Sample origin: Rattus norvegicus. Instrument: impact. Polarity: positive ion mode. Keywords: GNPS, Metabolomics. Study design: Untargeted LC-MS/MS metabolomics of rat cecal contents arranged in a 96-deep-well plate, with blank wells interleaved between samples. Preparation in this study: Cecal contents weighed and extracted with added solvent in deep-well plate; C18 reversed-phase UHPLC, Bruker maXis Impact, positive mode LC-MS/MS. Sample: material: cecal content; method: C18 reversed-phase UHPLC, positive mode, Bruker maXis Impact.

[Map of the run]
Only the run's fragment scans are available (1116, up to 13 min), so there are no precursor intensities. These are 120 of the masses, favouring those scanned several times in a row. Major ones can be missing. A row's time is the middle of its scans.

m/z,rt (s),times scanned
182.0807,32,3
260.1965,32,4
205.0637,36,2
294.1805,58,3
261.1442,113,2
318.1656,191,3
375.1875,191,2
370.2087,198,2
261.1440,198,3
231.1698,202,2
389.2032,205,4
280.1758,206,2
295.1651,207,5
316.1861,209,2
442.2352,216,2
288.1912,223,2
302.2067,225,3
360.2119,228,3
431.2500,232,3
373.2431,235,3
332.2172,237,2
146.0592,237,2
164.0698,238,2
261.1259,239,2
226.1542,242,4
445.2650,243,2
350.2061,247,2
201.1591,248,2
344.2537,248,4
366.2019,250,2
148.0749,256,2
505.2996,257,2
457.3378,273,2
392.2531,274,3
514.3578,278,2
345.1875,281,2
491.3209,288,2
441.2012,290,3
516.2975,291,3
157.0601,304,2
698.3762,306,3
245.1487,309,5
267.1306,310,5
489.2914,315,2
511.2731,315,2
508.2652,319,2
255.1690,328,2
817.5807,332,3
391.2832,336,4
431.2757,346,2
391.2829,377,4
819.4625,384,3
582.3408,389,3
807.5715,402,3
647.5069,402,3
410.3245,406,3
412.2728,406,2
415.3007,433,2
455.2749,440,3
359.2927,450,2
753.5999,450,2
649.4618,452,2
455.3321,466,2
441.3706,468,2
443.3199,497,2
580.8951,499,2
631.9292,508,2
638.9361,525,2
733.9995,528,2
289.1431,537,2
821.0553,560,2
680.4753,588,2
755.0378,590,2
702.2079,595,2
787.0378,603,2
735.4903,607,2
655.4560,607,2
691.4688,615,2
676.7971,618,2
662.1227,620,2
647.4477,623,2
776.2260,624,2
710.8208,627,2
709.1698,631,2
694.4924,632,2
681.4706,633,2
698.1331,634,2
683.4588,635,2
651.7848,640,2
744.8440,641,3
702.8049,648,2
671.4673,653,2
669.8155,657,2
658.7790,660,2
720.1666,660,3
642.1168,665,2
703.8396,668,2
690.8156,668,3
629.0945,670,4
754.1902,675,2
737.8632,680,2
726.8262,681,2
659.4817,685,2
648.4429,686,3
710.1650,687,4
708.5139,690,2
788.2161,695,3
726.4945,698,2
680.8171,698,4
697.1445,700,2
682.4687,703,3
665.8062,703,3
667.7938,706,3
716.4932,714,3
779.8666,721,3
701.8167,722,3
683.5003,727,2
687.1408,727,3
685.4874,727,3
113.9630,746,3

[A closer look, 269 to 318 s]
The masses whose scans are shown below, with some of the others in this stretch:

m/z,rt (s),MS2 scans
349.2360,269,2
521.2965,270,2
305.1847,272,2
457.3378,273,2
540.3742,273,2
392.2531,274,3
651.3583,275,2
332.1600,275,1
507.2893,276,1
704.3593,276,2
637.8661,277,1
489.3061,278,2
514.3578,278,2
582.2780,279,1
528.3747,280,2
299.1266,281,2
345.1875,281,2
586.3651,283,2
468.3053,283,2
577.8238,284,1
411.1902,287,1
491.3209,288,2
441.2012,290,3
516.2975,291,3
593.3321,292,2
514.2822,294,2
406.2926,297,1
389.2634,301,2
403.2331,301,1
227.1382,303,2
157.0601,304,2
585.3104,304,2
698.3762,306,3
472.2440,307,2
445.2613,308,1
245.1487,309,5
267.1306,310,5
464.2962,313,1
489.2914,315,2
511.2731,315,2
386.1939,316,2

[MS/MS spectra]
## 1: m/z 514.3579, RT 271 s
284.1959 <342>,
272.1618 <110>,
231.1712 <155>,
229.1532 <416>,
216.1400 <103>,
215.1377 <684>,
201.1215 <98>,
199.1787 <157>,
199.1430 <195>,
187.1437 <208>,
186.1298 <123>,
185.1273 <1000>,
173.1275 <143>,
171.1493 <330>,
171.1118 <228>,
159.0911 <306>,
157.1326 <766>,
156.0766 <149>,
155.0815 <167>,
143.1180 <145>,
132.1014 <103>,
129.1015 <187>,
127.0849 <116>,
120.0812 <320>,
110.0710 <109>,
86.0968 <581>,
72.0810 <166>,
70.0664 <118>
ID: Likely formula C25H47N5O6 ([M+H]+, ion C25H48N5O6+). Estimated probability 0.82.
Peaks:
- 284.1959 C14H26N3O3+
- 231.1712 C14H21N3+•
- 229.1532 C11H21N2O3+
- 215.1377 C10H19N2O3+
- 201.1215 C9H17N2O3+
- 199.1787 C11H23N2O+
- 199.1430 C10H19N2O2+
- 187.1437 C9H19N2O2+
- 185.1273 C9H17N2O2+
- 173.1275 C8H17N2O2+
- 171.1493 C9H19N2O+
- 171.1118 C8H15N2O2+
- 159.0911 C10H11N2+
- 157.1326 C8H17N2O+
- 156.0766 C6H10N3O2+
- 155.0815 C7H11N2O2+
- 143.1180 C7H15N2O+
- 132.1014 C6H14NO2+
- 129.1015 C6H13N2O+
- 120.0812 C8H10N+
- 110.0710 C5H8N3+
- 86.0968 C5H12N+
- 72.0810 C4H10N+

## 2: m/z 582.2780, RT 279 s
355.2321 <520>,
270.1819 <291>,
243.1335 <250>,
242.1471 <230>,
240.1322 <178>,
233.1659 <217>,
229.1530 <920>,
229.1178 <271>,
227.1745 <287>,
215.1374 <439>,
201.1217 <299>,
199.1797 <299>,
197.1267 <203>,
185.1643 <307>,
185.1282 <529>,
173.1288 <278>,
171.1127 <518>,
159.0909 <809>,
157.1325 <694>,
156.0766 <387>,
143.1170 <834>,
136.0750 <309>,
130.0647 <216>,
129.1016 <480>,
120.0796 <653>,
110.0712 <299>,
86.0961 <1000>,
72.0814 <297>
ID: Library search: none. No confident formula. By mass alone: 159.0909 C10H11N2+, 130.0647 C9H8N+, 120.0796 C8H10N+, 86.0961 C5H12N+, 72.0814 C4H10N+. Possible markers: 159.0909 (tryptophan immonium), 130.0647 (indole methylene), 120.0796 (phenylalanine immonium).

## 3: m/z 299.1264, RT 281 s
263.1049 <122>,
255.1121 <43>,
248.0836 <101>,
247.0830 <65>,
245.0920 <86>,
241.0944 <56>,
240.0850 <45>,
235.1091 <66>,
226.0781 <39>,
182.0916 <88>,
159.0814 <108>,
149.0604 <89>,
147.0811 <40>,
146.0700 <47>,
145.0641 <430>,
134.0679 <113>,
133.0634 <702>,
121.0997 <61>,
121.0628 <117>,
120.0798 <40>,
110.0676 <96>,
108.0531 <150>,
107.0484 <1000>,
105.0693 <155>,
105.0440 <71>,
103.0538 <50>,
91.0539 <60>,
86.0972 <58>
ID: [M+H]+ of C18H18O4; probably Enterolactone, O=C1OCC(Cc2cccc(O)c2)C1Cc1cccc(O)c1 or a near isomer. Estimated probability 0.89.
Chance of each structure for C18H18O4 [M+H]+:
- 0.43 Enterolactone, O=C1OCC(Cc2cccc(O)c2)C1Cc1cccc(O)c1
- 0.57 something else
Peaks:
- 263.1049 C18H15O2+ (loss of 2 H2O)
- 248.0836 C17H12O2+•
- 145.0641 C10H9O+ (loss of C8H10O3)
- 133.0634 C9H9O+ (loss of C9H10O3)
- 121.0997 C9H13+ (loss of C9H6O4)
- 107.0484 C7H7O+ (loss of C11H12O3)
- 105.0693 C8H9+ (loss of C10H10O4)
- 103.0538 C8H7+ (loss of C10H12O4)
- 91.0539 C7H7+

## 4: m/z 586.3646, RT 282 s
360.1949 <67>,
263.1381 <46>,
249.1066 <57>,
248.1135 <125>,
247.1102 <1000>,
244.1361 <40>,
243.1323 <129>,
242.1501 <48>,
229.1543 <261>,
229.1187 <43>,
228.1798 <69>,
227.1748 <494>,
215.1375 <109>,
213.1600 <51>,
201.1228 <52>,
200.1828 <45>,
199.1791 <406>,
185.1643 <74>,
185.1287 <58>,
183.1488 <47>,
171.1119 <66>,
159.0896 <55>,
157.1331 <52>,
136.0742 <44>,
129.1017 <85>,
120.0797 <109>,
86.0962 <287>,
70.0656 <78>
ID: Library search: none. No confident formula. By mass alone: 157.1331 C8H17N2O+, 120.0797 C8H10N+, 86.0962 C5H12N+, 70.0656 C4H8N+. Possible markers: 86.0962 (leucine or isoleucine immonium).

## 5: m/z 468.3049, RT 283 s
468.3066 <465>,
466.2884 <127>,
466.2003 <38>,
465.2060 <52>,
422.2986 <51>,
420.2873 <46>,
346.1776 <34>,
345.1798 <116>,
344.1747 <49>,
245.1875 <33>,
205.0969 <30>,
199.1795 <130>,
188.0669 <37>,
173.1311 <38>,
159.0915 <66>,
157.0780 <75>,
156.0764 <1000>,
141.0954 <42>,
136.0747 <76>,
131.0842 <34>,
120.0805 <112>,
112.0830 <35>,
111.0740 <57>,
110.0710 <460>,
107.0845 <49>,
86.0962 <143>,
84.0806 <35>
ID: Likely formula C24H41N3O6 ([M+H]+, ion C24H42N3O6+). A better scan would help confirm this. Estimated probability 0.72.
Chance of each structure for C24H41N3O6 [M+H]+:
- 0.14 CCCCCCCCC1OOC(CCCCCCCC(=O)NC(Cc2cnc[nH]2)C(=O)O)O1 (in silico)
- 0.86 something else
Peaks:
- 468.3066 precursor
- 422.2986 C23H40N3O4+ (loss of CH2O2)
- 199.1795 C11H23N2O+
- 159.0915 C10H11N2+
- 156.0764 C6H10N3O2+
- 136.0747 C8H10NO+
- 120.0805 C8H10N+
- 110.0710 C5H8N3+
- 107.0845 C8H11+
- 86.0962 C5H12N+

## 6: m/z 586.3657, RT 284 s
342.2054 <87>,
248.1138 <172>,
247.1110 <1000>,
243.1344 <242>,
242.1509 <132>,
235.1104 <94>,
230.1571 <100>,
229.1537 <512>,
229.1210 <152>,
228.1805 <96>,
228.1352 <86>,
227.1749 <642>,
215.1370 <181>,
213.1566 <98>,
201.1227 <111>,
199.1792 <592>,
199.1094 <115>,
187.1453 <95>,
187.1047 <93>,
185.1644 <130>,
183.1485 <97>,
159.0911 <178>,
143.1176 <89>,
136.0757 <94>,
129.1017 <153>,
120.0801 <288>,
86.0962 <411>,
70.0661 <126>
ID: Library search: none. No confident formula. By mass alone: 159.0911 C10H11N2+, 143.1176 C7H15N2O+, 136.0757 C8H10NO+, 120.0801 C8H10N+, 86.0962 C5H12N+. Possible markers: 159.0911 (tryptophan immonium), 120.0801 (phenylalanine immonium), 86.0962 (leucine or isoleucine immonium).

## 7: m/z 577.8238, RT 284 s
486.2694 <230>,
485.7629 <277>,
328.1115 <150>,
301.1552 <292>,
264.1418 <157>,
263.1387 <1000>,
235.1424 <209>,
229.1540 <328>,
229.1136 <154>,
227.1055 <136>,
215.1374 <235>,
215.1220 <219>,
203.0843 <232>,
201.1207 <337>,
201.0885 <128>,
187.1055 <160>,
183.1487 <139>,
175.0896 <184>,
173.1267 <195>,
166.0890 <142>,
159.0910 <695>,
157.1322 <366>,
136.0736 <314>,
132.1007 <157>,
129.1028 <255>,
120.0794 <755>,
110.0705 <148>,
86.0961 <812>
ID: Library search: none. No confident formula. By mass alone: 159.0910 C10H11N2+, 120.0794 C8H10N+, 110.0705 C5H8N3+, 86.0961 C5H12N+. Possible markers: 159.0910 (tryptophan immonium), 120.0794 (phenylalanine immonium), 86.0961 (leucine or isoleucine immonium).

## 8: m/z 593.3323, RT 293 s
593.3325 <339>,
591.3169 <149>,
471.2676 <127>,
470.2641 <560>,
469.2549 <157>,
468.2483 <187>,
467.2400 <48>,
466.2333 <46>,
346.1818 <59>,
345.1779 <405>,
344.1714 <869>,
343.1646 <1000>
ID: Likely formula C33H44N4O6 ([M+H]+, ion C33H45N4O6+). Estimated probability 0.88. Likely class: Tetrapyrroles and derivatives.
Chance of each structure for C33H44N4O6 [M+H]+:
- 0.12 CCC1=C(C)C(=O)NC1CC1=NC(=Cc2[nH]c(CC3NC(=O)C(CC)C3C)c(C)c2CCC(=O)O)C(CCC(=O)O)=C1C (in silico)
- 0.04 CCC=C(C)C(Cc1[nH]c(C=C2N=C(CC3NC(=O)C(C)=C3CC)C(C)=C2CCC(=O)O)c(CCC(=O)O)c1C)NC=O
- 0.84 something else
Peaks:
- 593.3325 precursor
- 469.2549 C28H37O6+ (loss of C5H8N4)
- 467.2400 C28H35O6+ (loss of C5H10N4)
- 345.1779 C19H25N2O4+
- 344.1714 C19H24N2O4+•
- 343.1646 C19H23N2O4+

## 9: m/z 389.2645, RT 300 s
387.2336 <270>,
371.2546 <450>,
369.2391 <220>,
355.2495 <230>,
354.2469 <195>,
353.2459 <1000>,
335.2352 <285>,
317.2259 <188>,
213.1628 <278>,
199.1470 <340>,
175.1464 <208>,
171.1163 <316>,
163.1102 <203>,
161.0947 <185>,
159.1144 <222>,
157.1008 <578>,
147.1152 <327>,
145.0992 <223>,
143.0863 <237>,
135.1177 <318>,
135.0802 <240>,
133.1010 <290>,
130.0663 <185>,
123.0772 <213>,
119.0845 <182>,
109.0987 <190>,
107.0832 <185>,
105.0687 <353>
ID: Ion formula probably C22H38NaO4+. Estimated probability 0.54.
Peaks:
- 371.2546 C22H36NaO3+ (loss of H2O)
- 213.1628 C16H21+
- 199.1470 C15H19+
- 175.1464 C13H19+
- 171.1163 C13H15+
- 163.1102 C11H15O+
- 161.0947 C11H13O+
- 157.1008 C12H13+
- 147.1152 C11H15+
- 135.0802 C9H11O+
- 133.1010 C10H13+
- 123.0772 C6H12NaO+
- 119.0845 C9H11+
- 105.0687 C8H9+

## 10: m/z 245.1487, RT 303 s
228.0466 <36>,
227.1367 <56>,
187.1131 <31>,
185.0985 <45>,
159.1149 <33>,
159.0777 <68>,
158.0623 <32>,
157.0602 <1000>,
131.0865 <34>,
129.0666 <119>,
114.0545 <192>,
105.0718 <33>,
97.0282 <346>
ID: Likely formula C11H20N2O4 ([M+H]+, ion C11H21N2O4+). Estimated probability 0.80.
Peaks:
- 227.1367 C11H19N2O3+ (loss of H2O)
- 157.0602 C6H9N2O3+ (loss of C5H12O)
- 114.0545 C5H8NO2+ (loss of C6H13NO2)
- 97.0282 C5H5O2+ (loss of C6H16N2O2)

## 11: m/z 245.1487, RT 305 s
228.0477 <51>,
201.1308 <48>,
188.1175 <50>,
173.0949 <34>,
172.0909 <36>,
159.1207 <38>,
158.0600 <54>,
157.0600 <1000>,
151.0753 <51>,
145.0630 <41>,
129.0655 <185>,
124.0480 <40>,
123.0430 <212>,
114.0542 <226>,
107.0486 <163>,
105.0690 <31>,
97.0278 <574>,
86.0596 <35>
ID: Likely formula C11H20N2O4 ([M+H]+, ion C11H21N2O4+). Estimated probability 0.70.
Peaks:
- 157.0600 C6H9N2O3+ (loss of C5H12O)
- 151.0753 C9H11O2+
- 129.0655 C5H9N2O2+ (loss of C6H12O2)
- 123.0430 C7H7O2+
- 114.0542 C5H8NO2+ (loss of C6H13NO2)
- 107.0486 C7H7O+
- 97.0278 C5H5O2+ (loss of C6H16N2O2)

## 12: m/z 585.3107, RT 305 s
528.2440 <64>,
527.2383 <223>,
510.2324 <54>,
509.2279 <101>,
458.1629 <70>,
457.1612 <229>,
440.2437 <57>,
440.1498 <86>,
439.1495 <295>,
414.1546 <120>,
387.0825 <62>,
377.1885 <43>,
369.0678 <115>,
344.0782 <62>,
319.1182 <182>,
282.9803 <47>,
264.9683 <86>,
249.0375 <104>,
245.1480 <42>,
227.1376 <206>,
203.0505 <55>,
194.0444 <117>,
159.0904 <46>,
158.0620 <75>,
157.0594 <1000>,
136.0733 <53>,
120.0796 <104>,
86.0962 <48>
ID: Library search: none. No confident formula. By mass alone: 157.0594 C6H9N2O3+, 120.0796 C8H10N+.

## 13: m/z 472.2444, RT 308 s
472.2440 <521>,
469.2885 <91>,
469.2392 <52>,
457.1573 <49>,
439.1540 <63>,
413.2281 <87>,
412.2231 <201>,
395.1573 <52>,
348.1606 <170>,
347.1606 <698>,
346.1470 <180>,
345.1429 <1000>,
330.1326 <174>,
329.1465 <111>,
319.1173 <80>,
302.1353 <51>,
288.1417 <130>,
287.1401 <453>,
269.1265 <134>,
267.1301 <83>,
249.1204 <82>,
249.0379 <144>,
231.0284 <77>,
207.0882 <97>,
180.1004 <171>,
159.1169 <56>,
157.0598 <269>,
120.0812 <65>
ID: Likely formula C25H33N3O6 ([M+H]+, ion C25H34N3O6+). A better scan would help confirm this. Estimated probability 0.80.
Peaks:
- 472.2440 precursor
- 395.1573 C22H23N2O5+
- 345.1429 C18H21N2O5+ (loss of C7H13NO)
- 330.1326 C18H20NO5+ (loss of C7H14N2O)
- 329.1465 C18H21N2O4+ (loss of C7H13NO2)
- 319.1173 C17H19O6+ (loss of C8H15N3)
- 302.1353 C17H20NO4+ (loss of C8H14N2O2)
- 269.1265 C16H17N2O2+
- 249.0379 C12H9O6+
- 231.0284 C12H7O5+
- 180.1004 C10H14NO2+
- 159.1169 C12H15+
- 157.0598 C6H9N2O3+
- 120.0812 C8H10N+

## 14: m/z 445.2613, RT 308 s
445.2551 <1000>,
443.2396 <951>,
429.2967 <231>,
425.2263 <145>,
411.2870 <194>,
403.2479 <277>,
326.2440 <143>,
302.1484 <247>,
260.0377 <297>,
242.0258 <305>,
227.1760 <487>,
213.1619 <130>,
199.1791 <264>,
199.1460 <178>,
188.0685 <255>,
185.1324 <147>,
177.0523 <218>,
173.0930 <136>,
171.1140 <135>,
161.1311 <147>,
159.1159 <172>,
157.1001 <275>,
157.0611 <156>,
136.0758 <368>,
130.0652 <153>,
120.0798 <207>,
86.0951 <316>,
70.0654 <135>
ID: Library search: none. No confident formula. By mass alone: 161.1311 C12H17+, 159.1159 C12H15+, 157.1001 C12H13+, 136.0758 C8H10NO+, 130.0652 C9H8N+, 120.0798 C8H10N+, 86.0951 C5H12N+, 70.0654 C4H8N+. Possible markers: 136.0758 (tyrosine immonium), 130.0652 (indole methylene), 120.0798 (phenylalanine immonium).

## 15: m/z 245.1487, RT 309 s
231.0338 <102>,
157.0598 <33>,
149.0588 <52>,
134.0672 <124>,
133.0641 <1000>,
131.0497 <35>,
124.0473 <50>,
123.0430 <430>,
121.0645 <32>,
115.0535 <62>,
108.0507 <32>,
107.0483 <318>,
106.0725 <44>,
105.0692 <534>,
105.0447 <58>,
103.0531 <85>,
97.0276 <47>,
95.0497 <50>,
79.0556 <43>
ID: Composition C11H21N2O4+; not identified further. A better scan would help confirm this. Estimated probability 0.97.
Peaks:
- 149.0588 C9H9O2+
- 133.0641 C9H9O+
- 123.0430 C7H7O2+
- 115.0535 C9H7+
- 107.0483 C7H7O+
- 105.0692 C8H9+
- 105.0447 C6H5N2+
- 103.0531 C8H7+
- 97.0276 C5H5O2+ (loss of C6H16N2O2)
- 95.0497 C6H7O+ (loss of C5H14N2O3)

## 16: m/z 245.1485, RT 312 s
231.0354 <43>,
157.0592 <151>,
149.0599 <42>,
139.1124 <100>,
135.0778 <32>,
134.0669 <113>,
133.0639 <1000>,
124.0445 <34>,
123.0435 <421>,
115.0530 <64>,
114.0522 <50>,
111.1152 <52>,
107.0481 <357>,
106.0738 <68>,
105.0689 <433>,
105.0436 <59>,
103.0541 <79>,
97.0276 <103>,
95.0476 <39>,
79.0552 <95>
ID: Likely formula C11H20N2O4 ([M+H]+, ion C11H21N2O4+). A better scan would help confirm this. Estimated probability 0.93.
Chance of each structure for C11H20N2O4 [M+H]+:
- 0.41 2-(carbamoylcarbamoyl)-2-ethyl-3-methylhexanoic acid, CCCC(C)C(CC)(C(=O)O)C(=O)NC(N)=O
- 0.59 something else
Peaks:
- 157.0592 C6H9N2O3+ (loss of C5H12O)
- 149.0599 C9H9O2+
- 133.0639 C9H9O+
- 123.0435 C7H7O2+
- 115.0530 C9H7+
- 107.0481 C7H7O+
- 105.0689 C8H9+
- 105.0436 C6H5N2+
- 103.0541 C8H7+
- 97.0276 C5H5O2+ (loss of C6H16N2O2)

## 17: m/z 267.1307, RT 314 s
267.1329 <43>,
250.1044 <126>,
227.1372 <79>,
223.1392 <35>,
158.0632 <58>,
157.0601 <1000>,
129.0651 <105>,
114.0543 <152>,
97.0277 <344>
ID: Appears at about the same time as scan 10, and together they fit one molecule, C11H20N2O4, as [M+H]+ there and [M+Na]+ here. The ion is then C11H20N2NaO4+.
Peaks:
- 267.1329 precursor
- 250.1044 C11H17NNaO4+ (loss of NH3)
- 227.1372 C11H19N2O3+ (loss of HNaO)
- 157.0601 C6H9N2O3+ (loss of C5H11NaO)
- 129.0651 C5H9N2O2+ (loss of C6H11NaO2)
- 114.0543 C5H8NO2+ (loss of C6H12NNaO2)
- 97.0277 C5H5O2+ (loss of C6H15N2NaO2)

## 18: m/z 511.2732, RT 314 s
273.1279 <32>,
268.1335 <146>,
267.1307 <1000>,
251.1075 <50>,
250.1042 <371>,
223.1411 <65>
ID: Ion formula probably C22H40N4NaO8+. Estimated probability 0.53.
Peaks:
- 267.1307 C11H20N2NaO4+
- 250.1042 C11H17NNaO4+
- 223.1411 C10H20N2NaO2+

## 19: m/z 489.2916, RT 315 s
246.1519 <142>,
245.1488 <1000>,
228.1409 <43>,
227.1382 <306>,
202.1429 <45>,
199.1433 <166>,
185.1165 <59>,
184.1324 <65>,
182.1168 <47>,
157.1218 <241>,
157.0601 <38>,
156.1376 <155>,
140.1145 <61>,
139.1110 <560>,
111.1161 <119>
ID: Composition C22H41N4O8+; not identified further. Estimated probability 0.92. Likely class: Carboxylic acids and derivatives.
Peaks:
- 245.1488 C11H21N2O4+
- 227.1382 C11H19N2O3+
- 202.1429 C10H20NO3+
- 199.1433 C10H19N2O2+
- 185.1165 C10H17O3+
- 184.1324 C10H18NO2+
- 182.1168 C10H16NO2+
- 157.1218 C9H17O2+
- 156.1376 C9H18NO+
- 139.1110 C9H15O+
- 111.1161 C8H15+

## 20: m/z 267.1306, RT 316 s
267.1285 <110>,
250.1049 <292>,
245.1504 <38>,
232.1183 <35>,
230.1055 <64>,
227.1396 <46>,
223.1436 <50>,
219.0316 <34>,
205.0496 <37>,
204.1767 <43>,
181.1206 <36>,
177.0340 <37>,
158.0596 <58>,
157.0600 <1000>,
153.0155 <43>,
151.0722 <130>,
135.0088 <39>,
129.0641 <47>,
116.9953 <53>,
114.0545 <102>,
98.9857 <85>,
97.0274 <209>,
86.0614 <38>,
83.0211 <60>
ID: This mass peaks at the same time as that of scan 10, and together they fit one molecule, C11H20N2O4, as [M+H]+ there and [M+Na]+ here. So this ion is probably C11H20N2NaO4+.
Peaks:
- 267.1285 precursor
- 250.1049 C11H17NNaO4+ (loss of NH3)
- 158.0596 C10H8NO+
- 157.0600 C6H9N2O3+ (loss of C5H11NaO)
- 153.0155 C5H6NaO4+ (loss of C6H14N2)
- 151.0722 C7H12NaO2+ (loss of C4H8N2O2)
- 114.0545 C5H8NO2+ (loss of C6H12NNaO2)
- 97.0274 C5H5O2+ (loss of C6H15N2NaO2)

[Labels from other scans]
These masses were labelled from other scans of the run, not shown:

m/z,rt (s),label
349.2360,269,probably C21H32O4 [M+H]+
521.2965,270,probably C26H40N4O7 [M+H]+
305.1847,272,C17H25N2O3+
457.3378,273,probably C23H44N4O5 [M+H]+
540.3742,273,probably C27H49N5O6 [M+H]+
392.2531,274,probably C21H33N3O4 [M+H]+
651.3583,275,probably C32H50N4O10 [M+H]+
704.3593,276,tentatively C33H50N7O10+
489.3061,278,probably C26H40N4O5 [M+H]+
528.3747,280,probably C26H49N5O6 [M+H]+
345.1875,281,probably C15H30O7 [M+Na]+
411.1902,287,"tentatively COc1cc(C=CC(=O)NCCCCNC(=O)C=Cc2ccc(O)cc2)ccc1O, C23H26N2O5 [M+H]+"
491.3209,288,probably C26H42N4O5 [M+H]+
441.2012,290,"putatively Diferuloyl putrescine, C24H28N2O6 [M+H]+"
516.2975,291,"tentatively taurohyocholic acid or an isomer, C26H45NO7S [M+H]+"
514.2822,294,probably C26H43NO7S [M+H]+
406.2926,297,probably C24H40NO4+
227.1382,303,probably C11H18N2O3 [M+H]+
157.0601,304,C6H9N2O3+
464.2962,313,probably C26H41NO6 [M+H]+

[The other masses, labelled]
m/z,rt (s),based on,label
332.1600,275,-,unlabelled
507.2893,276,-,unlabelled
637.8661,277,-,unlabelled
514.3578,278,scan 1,probably C25H47N5O6 [M+H]+
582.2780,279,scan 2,unlabelled
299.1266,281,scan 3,"likely Enterolactone or an isomer, C18H18O4 [M+H]+"
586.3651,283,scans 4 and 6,unlabelled
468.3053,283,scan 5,probably C24H41N3O6 [M+H]+
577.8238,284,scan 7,unlabelled
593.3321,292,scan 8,probably C33H44N4O6 [M+H]+
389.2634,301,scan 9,tentatively C22H38NaO4+
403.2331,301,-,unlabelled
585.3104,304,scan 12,unlabelled
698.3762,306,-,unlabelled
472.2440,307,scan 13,probably C25H33N3O6 [M+H]+
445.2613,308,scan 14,unlabelled
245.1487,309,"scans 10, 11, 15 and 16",probably C11H20N2O4 [M+H]+
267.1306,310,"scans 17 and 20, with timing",probably [M+Na]+ of the molecule that gives 245.1487 (C11H20N2O4)
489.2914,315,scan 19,C22H41N4O8+
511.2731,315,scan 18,tentatively C22H40N4NaO8+
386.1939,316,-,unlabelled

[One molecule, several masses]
- At 309 s, 2 masses probably come from one molecule, C11H20N2O4: 245.1487 [M+H]+ and 267.1306 [M+Na]+.